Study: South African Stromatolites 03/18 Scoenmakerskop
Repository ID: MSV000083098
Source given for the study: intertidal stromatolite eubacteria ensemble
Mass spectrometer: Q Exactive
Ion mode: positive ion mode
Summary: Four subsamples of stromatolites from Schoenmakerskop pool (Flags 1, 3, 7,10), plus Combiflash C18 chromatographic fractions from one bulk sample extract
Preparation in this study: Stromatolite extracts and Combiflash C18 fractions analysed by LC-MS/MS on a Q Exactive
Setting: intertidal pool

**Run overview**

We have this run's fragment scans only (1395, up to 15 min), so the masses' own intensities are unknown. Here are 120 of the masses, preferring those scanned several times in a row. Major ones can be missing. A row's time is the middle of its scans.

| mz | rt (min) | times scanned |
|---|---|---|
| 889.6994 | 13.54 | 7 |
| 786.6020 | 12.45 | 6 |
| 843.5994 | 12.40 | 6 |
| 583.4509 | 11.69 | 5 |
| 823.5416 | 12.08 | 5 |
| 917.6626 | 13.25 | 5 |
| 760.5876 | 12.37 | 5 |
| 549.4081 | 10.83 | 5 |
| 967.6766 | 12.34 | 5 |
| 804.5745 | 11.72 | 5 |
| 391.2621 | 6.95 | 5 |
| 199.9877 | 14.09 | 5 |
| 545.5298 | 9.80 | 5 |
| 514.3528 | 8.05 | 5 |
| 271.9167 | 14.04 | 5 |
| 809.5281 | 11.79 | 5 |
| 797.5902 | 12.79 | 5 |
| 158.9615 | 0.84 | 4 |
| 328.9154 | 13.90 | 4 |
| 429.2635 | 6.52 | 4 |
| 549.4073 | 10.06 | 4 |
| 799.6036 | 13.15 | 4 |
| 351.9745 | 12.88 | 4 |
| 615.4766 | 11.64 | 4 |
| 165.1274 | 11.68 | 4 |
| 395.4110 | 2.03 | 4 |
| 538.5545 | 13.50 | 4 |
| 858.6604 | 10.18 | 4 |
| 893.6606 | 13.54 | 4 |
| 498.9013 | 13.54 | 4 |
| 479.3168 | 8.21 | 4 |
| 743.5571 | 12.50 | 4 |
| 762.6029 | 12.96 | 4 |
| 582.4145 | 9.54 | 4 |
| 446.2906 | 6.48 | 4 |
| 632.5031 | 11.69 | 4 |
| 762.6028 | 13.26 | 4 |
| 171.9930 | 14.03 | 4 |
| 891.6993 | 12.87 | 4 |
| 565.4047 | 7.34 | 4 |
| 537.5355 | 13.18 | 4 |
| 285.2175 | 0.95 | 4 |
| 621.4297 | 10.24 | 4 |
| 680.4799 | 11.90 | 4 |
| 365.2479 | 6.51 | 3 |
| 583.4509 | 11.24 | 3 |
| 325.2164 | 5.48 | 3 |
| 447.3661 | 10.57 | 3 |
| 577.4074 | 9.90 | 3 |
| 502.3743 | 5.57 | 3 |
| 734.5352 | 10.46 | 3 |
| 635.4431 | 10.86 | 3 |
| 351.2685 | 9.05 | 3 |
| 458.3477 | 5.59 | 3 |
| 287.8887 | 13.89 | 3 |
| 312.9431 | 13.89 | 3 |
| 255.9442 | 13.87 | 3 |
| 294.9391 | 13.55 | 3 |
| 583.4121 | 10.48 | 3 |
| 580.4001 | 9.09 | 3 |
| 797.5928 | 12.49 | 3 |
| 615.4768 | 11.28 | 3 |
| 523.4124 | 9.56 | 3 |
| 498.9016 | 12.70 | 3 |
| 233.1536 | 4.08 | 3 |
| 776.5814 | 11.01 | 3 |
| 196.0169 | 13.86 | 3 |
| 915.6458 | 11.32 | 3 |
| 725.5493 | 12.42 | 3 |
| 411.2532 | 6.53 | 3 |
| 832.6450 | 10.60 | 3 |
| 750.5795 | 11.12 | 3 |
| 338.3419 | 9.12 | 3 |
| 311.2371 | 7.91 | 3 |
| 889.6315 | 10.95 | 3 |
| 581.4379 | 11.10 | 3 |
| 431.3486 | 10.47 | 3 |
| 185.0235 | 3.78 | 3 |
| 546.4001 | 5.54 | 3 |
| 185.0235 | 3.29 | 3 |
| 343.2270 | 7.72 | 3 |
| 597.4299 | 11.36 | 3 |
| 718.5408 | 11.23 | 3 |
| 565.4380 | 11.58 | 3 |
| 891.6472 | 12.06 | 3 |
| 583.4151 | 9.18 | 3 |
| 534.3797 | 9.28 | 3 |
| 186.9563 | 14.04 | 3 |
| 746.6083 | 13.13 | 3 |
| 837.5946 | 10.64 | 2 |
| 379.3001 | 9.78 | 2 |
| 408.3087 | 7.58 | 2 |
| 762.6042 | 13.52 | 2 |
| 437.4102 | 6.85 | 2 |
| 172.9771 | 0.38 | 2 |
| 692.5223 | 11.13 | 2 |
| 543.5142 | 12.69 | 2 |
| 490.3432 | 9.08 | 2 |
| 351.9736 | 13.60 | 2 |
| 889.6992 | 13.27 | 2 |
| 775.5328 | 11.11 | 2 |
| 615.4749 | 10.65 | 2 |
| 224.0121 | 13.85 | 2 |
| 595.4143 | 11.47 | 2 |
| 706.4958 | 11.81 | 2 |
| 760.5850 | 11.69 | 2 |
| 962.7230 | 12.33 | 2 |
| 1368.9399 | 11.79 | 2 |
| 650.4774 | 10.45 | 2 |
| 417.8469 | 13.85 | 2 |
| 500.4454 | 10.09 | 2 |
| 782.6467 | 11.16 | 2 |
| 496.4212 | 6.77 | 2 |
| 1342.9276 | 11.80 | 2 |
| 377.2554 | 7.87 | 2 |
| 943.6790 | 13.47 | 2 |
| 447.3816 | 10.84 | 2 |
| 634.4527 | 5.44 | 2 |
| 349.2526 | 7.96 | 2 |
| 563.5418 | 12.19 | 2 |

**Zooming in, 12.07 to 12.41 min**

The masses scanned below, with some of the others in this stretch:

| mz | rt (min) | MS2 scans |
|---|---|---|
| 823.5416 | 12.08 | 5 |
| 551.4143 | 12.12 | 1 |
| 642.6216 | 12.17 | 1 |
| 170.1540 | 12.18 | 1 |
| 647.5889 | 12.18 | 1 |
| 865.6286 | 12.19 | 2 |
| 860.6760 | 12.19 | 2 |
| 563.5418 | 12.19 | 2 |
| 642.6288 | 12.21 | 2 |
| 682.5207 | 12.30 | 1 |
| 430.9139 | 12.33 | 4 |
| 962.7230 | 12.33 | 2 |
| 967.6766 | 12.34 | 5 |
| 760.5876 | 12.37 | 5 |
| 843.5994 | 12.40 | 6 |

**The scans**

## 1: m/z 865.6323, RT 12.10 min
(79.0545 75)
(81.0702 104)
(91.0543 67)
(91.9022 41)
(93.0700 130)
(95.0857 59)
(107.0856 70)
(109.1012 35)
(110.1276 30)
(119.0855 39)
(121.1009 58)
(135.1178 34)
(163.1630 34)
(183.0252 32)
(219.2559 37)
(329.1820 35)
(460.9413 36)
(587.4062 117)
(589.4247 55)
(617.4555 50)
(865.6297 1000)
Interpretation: Best ion formula, uncertain: C55H86NaO6+.
Assigned peaks: m/z 79.0545 C6H7+ | m/z 81.0702 C6H9+ | m/z 91.0543 C7H7+ | m/z 93.0700 C7H9+ | m/z 95.0857 C7H11+ | m/z 107.0856 C8H11+ | m/z 109.1012 C8H13+ | m/z 119.0855 C9H11+ | m/z 135.1178 C10H15+ | m/z 587.4062 C37H56NaO4+ | m/z 865.6297 C55H86NaO6+ (precursor)

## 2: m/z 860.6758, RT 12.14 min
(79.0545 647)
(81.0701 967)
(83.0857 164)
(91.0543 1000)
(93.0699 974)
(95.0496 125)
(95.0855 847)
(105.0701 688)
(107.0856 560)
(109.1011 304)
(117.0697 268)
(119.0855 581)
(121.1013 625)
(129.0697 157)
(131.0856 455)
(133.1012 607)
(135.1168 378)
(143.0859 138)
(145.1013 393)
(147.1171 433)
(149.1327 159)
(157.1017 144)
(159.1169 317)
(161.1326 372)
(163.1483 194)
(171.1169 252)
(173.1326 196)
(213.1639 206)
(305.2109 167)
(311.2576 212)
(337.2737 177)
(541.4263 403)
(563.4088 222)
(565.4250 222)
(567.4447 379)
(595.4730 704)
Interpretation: Composition C55H90NO6+; not identified further. (p = 1.00). Likely class: Glycerolipids.
Assigned peaks: m/z 79.0545 C6H7+ | m/z 81.0701 C6H9+ | m/z 83.0857 C6H11+ | m/z 91.0543 C7H7+ | m/z 93.0699 C7H9+ | m/z 95.0496 C6H7O+ | m/z 95.0855 C7H11+ | m/z 105.0701 C8H9+ | m/z 107.0856 C8H11+ | m/z 109.1011 C8H13+ | m/z 117.0697 C9H9+ | m/z 119.0855 C9H11+ | m/z 129.0697 C10H9+ | m/z 131.0856 C10H11+ | m/z 135.1168 C10H15+ | m/z 143.0859 C11H11+ | m/z 145.1013 C11H13+ | m/z 147.1171 C11H15+ | m/z 149.1327 C11H17+ | m/z 157.1017 C12H13+ | m/z 159.1169 C12H15+ | m/z 161.1326 C12H17+ | m/z 163.1483 C12H19+ | m/z 171.1169 C13H15+ | m/z 173.1326 C13H17+ | m/z 213.1639 C16H21+ | m/z 305.2109 C19H29O3+ | m/z 311.2576 C19H35O3+ | m/z 337.2737 C21H37O3+ | m/z 541.4263 C35H57O4+ | m/z 563.4088 C37H55O4+ | m/z 565.4250 C37H57O4+ | m/z 567.4447 C40H57NO+• | m/z 595.4730 C39H63O4+

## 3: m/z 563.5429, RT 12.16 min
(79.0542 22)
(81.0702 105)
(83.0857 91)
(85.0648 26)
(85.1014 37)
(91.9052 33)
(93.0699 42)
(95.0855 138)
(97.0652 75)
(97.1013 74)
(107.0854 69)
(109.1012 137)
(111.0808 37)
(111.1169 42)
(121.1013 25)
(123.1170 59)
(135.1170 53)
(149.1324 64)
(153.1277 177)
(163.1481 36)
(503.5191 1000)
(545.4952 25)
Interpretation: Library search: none. No formula scored well. Fragments with one fitting formula: 153.1277 C10H17O+, 149.1324 C11H17+, 135.1170 C10H15+, 123.1170 C9H15+, 109.1012 C8H13+, 107.0854 C8H11+, 97.1013 C7H13+, 97.0652 C6H9O+, 95.0855 C7H11+, 83.0857 C6H11+, 81.0702 C6H9+.

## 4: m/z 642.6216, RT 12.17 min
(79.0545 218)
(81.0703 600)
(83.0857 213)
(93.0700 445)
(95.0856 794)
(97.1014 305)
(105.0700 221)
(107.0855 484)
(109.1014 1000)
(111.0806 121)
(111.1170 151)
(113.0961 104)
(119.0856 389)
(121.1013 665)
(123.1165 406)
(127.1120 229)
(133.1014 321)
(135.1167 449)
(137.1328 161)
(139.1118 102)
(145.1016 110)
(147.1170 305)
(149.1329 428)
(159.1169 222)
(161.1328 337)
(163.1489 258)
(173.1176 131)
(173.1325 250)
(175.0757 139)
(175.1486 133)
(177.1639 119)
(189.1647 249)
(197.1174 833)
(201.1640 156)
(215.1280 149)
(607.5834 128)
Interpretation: C43H80NO2+; most likely C43H76O2 as [M+NH4]+. No structure assigned. (p = 0.91).
Structure candidates for C43H76O2 [M+NH4]+, most likely first: CCCCCCC=CCCCCCCCC(=O)OC1CCC2(C)C(CCC3C2CCC2(C)C(C(C)CCCC(C)C)CCC32)C1 (0.10) | not listed (0.90)
Assigned peaks: m/z 79.0545 C6H7+ | m/z 81.0703 C6H9+ | m/z 83.0857 C6H11+ | m/z 93.0700 C7H9+ | m/z 95.0856 C7H11+ | m/z 97.1014 C7H13+ | m/z 105.0700 C8H9+ | m/z 107.0855 C8H11+ | m/z 109.1014 C8H13+ | m/z 111.0806 C7H11O+ | m/z 111.1170 C8H15+ | m/z 113.0961 C7H13O+ | m/z 119.0856 C9H11+ | m/z 123.1165 C9H15+ | m/z 127.1120 C8H15O+ | m/z 135.1167 C10H15+ | m/z 137.1328 C10H17+ | m/z 139.1118 C9H15O+ | m/z 145.1016 C11H13+ | m/z 147.1170 C11H15+ | m/z 149.1329 C11H17+ | m/z 159.1169 C12H15+ | m/z 161.1328 C12H17+ | m/z 163.1489 C12H19+ | m/z 173.1325 C13H17+ | m/z 175.0757 C11H11O2+ | m/z 175.1486 C13H19+ | m/z 177.1639 C13H21+ | m/z 189.1647 C14H21+ | m/z 201.1640 C15H21+ | m/z 607.5834 C43H75O+

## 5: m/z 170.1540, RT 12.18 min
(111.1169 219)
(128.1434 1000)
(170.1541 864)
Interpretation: C10H20NO+; most likely C10H19NO as [M+H]+. No structure assigned. (p = 0.92).
Assigned peaks: m/z 111.1169 C8H15+ | m/z 128.1434 C8H18N+ | m/z 170.1541 C10H20NO+ (precursor)

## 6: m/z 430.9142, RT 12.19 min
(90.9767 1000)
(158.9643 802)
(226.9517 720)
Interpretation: Likely salt cluster ion. (p = 0.84)

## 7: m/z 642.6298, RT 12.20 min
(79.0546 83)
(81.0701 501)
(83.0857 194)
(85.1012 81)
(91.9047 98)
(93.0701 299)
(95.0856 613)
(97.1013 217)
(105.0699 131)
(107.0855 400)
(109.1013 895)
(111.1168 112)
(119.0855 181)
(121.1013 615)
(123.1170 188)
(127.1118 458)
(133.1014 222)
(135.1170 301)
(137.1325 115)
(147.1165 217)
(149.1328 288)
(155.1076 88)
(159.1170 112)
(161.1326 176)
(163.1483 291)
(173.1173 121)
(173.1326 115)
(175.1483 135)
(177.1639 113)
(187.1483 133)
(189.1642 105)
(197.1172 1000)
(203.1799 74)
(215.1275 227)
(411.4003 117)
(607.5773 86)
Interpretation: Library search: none. No formula scored well. Fragments with one fitting formula: 173.1326 C13H17+, 173.1173 C9H17O3+, 163.1483 C12H19+, 161.1326 C12H17+, 159.1170 C12H15+, 149.1328 C11H17+, 147.1165 C11H15+, 137.1325 C10H17+, 135.1170 C10H15+, 127.1118 C8H15O+, 123.1170 C9H15+, 119.0855 C9H11+, 111.1168 C8H15+, 109.1013 C8H13+, 107.0855 C8H11+, 105.0699 C8H9+, 97.1013 C7H13+, 95.0856 C7H11+, 93.0701 C7H9+, 85.1012 C6H13+, 83.0857 C6H11+, 81.0701 C6H9+, 79.0546 C6H7+.

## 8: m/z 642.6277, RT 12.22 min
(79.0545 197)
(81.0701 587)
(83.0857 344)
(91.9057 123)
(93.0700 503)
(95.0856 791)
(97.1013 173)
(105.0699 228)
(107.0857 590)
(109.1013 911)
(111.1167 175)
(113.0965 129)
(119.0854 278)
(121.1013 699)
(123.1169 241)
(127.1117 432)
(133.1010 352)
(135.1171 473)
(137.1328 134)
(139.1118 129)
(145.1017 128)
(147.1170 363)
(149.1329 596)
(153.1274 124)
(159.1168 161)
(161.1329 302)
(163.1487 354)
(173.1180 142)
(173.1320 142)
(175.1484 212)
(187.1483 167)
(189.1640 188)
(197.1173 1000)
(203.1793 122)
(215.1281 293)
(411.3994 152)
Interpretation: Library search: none. No formula scored well. Fragments with one fitting formula: 173.1320 C13H17+, 173.1180 C9H17O3+, 163.1487 C12H19+, 161.1329 C12H17+, 159.1168 C12H15+, 153.1274 C10H17O+, 149.1329 C11H17+, 147.1170 C11H15+, 145.1017 C11H13+, 139.1118 C9H15O+, 137.1328 C10H17+, 135.1171 C10H15+, 127.1117 C8H15O+, 123.1169 C9H15+, 119.0854 C9H11+, 113.0965 C7H13O+, 111.1167 C8H15+, 109.1013 C8H13+, 107.0857 C8H11+, 105.0699 C8H9+, 97.1013 C7H13+, 95.0856 C7H11+, 93.0700 C7H9+, 83.0857 C6H11+, 81.0701 C6H9+, 79.0545 C6H7+.

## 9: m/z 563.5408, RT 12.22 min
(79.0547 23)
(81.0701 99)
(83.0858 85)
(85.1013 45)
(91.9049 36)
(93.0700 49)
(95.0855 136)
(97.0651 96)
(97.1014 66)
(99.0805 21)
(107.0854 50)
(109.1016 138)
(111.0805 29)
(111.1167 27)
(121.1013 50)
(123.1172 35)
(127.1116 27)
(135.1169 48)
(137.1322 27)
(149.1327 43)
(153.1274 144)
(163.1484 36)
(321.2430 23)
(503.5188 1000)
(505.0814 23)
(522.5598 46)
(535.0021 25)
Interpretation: Level 4: C37H71O3+.
Assigned peaks: m/z 81.0701 C6H9+ | m/z 83.0858 C6H11+ | m/z 85.1013 C6H13+ | m/z 93.0700 C7H9+ | m/z 95.0855 C7H11+ | m/z 97.0651 C6H9O+ | m/z 97.1014 C7H13+ | m/z 107.0854 C8H11+ | m/z 109.1016 C8H13+ | m/z 135.1169 C10H15+ | m/z 149.1327 C11H17+ | m/z 153.1274 C10H17O+ | m/z 503.5188 C35H67O+

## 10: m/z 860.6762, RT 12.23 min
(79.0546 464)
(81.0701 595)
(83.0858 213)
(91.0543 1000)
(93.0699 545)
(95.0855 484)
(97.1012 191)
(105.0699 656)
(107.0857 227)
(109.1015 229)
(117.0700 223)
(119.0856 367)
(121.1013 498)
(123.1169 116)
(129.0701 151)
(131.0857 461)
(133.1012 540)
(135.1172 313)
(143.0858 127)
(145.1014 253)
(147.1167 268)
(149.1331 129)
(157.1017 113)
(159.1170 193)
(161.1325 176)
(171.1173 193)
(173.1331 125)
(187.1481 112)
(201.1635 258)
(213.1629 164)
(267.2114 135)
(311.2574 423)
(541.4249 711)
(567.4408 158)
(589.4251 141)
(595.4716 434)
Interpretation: Lipid: TG 52:10 (C55H86O6, [M+NH4]+). Sum composition; the individual chains are not resolved.
Assigned peaks: m/z 79.0546 C6H7+ | m/z 81.0701 C6H9+ | m/z 83.0858 C6H11+ | m/z 91.0543 C7H7+ | m/z 93.0699 C7H9+ | m/z 95.0855 C7H11+ | m/z 97.1012 C7H13+ | m/z 105.0699 C8H9+ | m/z 107.0857 C8H11+ | m/z 109.1015 C8H13+ | m/z 117.0700 C9H9+ | m/z 119.0856 C9H11+ | m/z 123.1169 C9H15+ | m/z 129.0701 C10H9+ | m/z 131.0857 C10H11+ | m/z 135.1172 C10H15+ | m/z 143.0858 C11H11+ | m/z 145.1014 C11H13+ | m/z 147.1167 C11H15+ | m/z 149.1331 C11H17+ | m/z 157.1017 C12H13+ | m/z 159.1170 C12H15+ | m/z 161.1325 C12H17+ | m/z 171.1173 C13H15+ | m/z 173.1331 C13H17+ | m/z 187.1481 C14H19+ | m/z 201.1635 C15H21+ | m/z 213.1629 C16H21+ | m/z 267.2114 C20H27+ | m/z 311.2574 C19H35O3+ | m/z 541.4249 C35H57O4+ | m/z 567.4408 C37H59O4+ | m/z 589.4251 C39H57O4+ | m/z 595.4716 C39H63O4+

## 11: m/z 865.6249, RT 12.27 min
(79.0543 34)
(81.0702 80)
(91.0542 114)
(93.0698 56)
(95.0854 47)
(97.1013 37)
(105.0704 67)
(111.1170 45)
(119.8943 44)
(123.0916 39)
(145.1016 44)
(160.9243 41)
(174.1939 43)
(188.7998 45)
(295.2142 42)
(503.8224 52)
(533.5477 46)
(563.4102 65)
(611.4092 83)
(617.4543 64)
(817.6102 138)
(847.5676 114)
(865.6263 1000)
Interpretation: Comes out with scan 10, and together they fit one molecule, C55H86O6, as [M+NH4]+ there and [M+Na]+ here. Without that clue: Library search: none. No formula scored well. Fragments with one fitting formula: 145.1016 C11H13+, 123.0916 C7H11N2+, 111.1170 C8H15+, 105.0704 C8H9+, 97.1013 C7H13+, 95.0854 C7H11+, 93.0698 C7H9+, 91.0542 C7H7+, 81.0702 C6H9+, 79.0543 C6H7+. Commonly read as 91.0542 (benzyl or tropylium), though other structures fit.

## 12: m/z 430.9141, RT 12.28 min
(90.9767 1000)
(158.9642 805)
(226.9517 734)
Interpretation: Likely salt cluster ion. (p = 0.84)

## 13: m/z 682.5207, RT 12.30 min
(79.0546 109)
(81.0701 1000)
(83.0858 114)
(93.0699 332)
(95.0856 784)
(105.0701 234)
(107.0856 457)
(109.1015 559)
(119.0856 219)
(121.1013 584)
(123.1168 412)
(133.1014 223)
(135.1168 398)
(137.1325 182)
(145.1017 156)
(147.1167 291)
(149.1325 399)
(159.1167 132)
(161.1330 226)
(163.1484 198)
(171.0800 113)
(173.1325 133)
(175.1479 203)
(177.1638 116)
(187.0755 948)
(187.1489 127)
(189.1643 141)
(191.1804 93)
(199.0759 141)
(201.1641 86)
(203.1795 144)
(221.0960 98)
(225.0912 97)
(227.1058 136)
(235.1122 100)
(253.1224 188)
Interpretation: C46H68NO3+; most likely C46H64O3 as [M+NH4]+. No structure assigned. (p = 0.96). Likely class: Prenol lipids.
Assigned peaks: m/z 79.0546 C6H7+ | m/z 81.0701 C6H9+ | m/z 83.0858 C6H11+ | m/z 93.0699 C7H9+ | m/z 95.0856 C7H11+ | m/z 105.0701 C8H9+ | m/z 107.0856 C8H11+ | m/z 109.1015 C8H13+ | m/z 119.0856 C9H11+ | m/z 123.1168 C9H15+ | m/z 135.1168 C10H15+ | m/z 137.1325 C10H17+ | m/z 145.1017 C11H13+ | m/z 147.1167 C11H15+ | m/z 149.1325 C11H17+ | m/z 159.1167 C12H15+ | m/z 161.1330 C12H17+ | m/z 163.1484 C12H19+ | m/z 171.0800 C12H11O+ | m/z 173.1325 C13H17+ | m/z 175.1479 C13H19+ | m/z 177.1638 C13H21+ | m/z 187.0755 C12H11O2+ | m/z 187.1489 C14H19+ | m/z 189.1643 C14H21+ | m/z 191.1804 C14H23+ | m/z 199.0759 C13H11O2+ | m/z 201.1641 C15H21+ | m/z 203.1795 C15H23+ | m/z 221.0960 C16H13O+ | m/z 225.0912 C15H13O2+ | m/z 235.1122 C17H15O+ | m/z 253.1224 C17H17O2+

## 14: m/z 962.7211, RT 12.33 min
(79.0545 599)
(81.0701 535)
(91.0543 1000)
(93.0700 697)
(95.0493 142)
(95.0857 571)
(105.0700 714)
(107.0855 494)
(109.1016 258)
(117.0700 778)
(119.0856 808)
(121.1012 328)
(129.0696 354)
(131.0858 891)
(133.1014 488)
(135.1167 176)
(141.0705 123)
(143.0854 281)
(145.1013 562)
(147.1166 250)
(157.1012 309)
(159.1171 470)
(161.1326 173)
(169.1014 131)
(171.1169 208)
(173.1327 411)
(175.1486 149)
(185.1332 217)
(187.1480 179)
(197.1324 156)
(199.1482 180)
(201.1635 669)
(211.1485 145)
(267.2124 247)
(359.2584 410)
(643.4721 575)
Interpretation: TG 60:15, C63H92O6, [M+NH4]+ (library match).
Assigned peaks: m/z 91.0543 C7H7+ | m/z 93.0700 C7H9+ | m/z 95.0493 C6H7O+ | m/z 95.0857 C7H11+ | m/z 105.0700 C8H9+ | m/z 107.0855 C8H11+ | m/z 109.1016 C8H13+ | m/z 117.0700 C9H9+ | m/z 119.0856 C9H11+ | m/z 129.0696 C10H9+ | m/z 131.0858 C10H11+ | m/z 135.1167 C10H15+ | m/z 141.0705 C11H9+ | m/z 143.0854 C11H11+ | m/z 145.1013 C11H13+ | m/z 147.1166 C11H15+ | m/z 157.1012 C12H13+ | m/z 159.1171 C12H15+ | m/z 161.1326 C12H17+ | m/z 169.1014 C13H13+ | m/z 171.1169 C13H15+ | m/z 173.1327 C13H17+ | m/z 175.1486 C13H19+ | m/z 185.1332 C14H17+ | m/z 187.1480 C14H19+ | m/z 197.1324 C15H17+ | m/z 199.1482 C15H19+ | m/z 201.1635 C15H21+ | m/z 211.1485 C16H19+ | m/z 359.2584 C23H35O3+ | m/z 643.4721 C43H63O4+

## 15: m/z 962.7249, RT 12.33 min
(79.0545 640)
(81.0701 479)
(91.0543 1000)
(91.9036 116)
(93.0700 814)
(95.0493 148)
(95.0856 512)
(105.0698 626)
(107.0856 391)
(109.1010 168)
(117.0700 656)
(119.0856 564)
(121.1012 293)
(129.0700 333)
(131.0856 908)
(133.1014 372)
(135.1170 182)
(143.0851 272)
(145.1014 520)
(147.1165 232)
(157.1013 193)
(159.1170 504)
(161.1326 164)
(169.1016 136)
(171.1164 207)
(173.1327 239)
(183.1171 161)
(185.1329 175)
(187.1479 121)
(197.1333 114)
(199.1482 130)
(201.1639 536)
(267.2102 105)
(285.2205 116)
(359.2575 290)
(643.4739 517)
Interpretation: Lipid TG 60:15 (C63H92O6, [M+NH4]+), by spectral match.
Assigned peaks: m/z 91.0543 C7H7+ | m/z 93.0700 C7H9+ | m/z 95.0493 C6H7O+ | m/z 95.0856 C7H11+ | m/z 105.0698 C8H9+ | m/z 107.0856 C8H11+ | m/z 109.1010 C8H13+ | m/z 117.0700 C9H9+ | m/z 119.0856 C9H11+ | m/z 129.0700 C10H9+ | m/z 131.0856 C10H11+ | m/z 135.1170 C10H15+ | m/z 143.0851 C11H11+ | m/z 145.1014 C11H13+ | m/z 147.1165 C11H15+ | m/z 157.1013 C12H13+ | m/z 159.1170 C12H15+ | m/z 161.1326 C12H17+ | m/z 169.1016 C13H13+ | m/z 171.1164 C13H15+ | m/z 173.1327 C13H17+ | m/z 183.1171 C14H15+ | m/z 185.1329 C14H17+ | m/z 187.1479 C14H19+ | m/z 197.1333 C15H17+ | m/z 199.1482 C15H19+ | m/z 201.1639 C15H21+ | m/z 267.2102 C20H27+ | m/z 285.2205 C20H29O+ | m/z 359.2575 C23H35O3+ | m/z 643.4739 C43H63O4+

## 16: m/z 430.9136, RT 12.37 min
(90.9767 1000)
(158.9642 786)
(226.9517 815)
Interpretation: Likely salt cluster ion. (p = 0.84)

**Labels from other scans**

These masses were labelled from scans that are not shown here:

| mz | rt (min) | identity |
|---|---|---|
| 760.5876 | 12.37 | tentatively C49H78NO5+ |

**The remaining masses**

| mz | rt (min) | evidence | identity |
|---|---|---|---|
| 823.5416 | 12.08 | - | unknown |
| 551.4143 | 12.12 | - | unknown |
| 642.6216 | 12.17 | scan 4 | probably C43H76O2 [M+NH4]+ |
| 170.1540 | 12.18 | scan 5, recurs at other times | probably C10H19NO [M+H]+ (perhaps background, or a peak's tail) |
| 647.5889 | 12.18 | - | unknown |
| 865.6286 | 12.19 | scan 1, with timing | probably [M+Na]+ of the molecule that gives 860.6760 (TG 52:10) |
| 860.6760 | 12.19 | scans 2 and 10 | TG 52:10, C55H86O6 [M+NH4]+ |
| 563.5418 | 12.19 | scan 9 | C37H71O3+ |
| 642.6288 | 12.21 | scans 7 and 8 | unknown |
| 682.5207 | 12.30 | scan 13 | probably C46H64O3 [M+NH4]+ |
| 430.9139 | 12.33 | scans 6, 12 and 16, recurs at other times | probably a salt cluster ion (perhaps background, or a peak's tail) |
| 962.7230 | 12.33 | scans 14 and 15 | putatively TG 60:15, C63H92O6 [M+NH4]+ |
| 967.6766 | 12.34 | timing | probably [M+Na]+ of the molecule that gives 962.7230 (putatively TG 60:15) |
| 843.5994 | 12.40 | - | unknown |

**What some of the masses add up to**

- At 12.19 min, 2 masses probably come from one molecule, TG 52:10 (C55H86O6): 860.6760 [M+NH4]+ and 865.6286 [M+Na]+.
- At 12.33 min, 2 masses probably come from one molecule, putatively TG 60:15 (C63H92O6): 962.7230 [M+NH4]+ and 967.6766 [M+Na]+.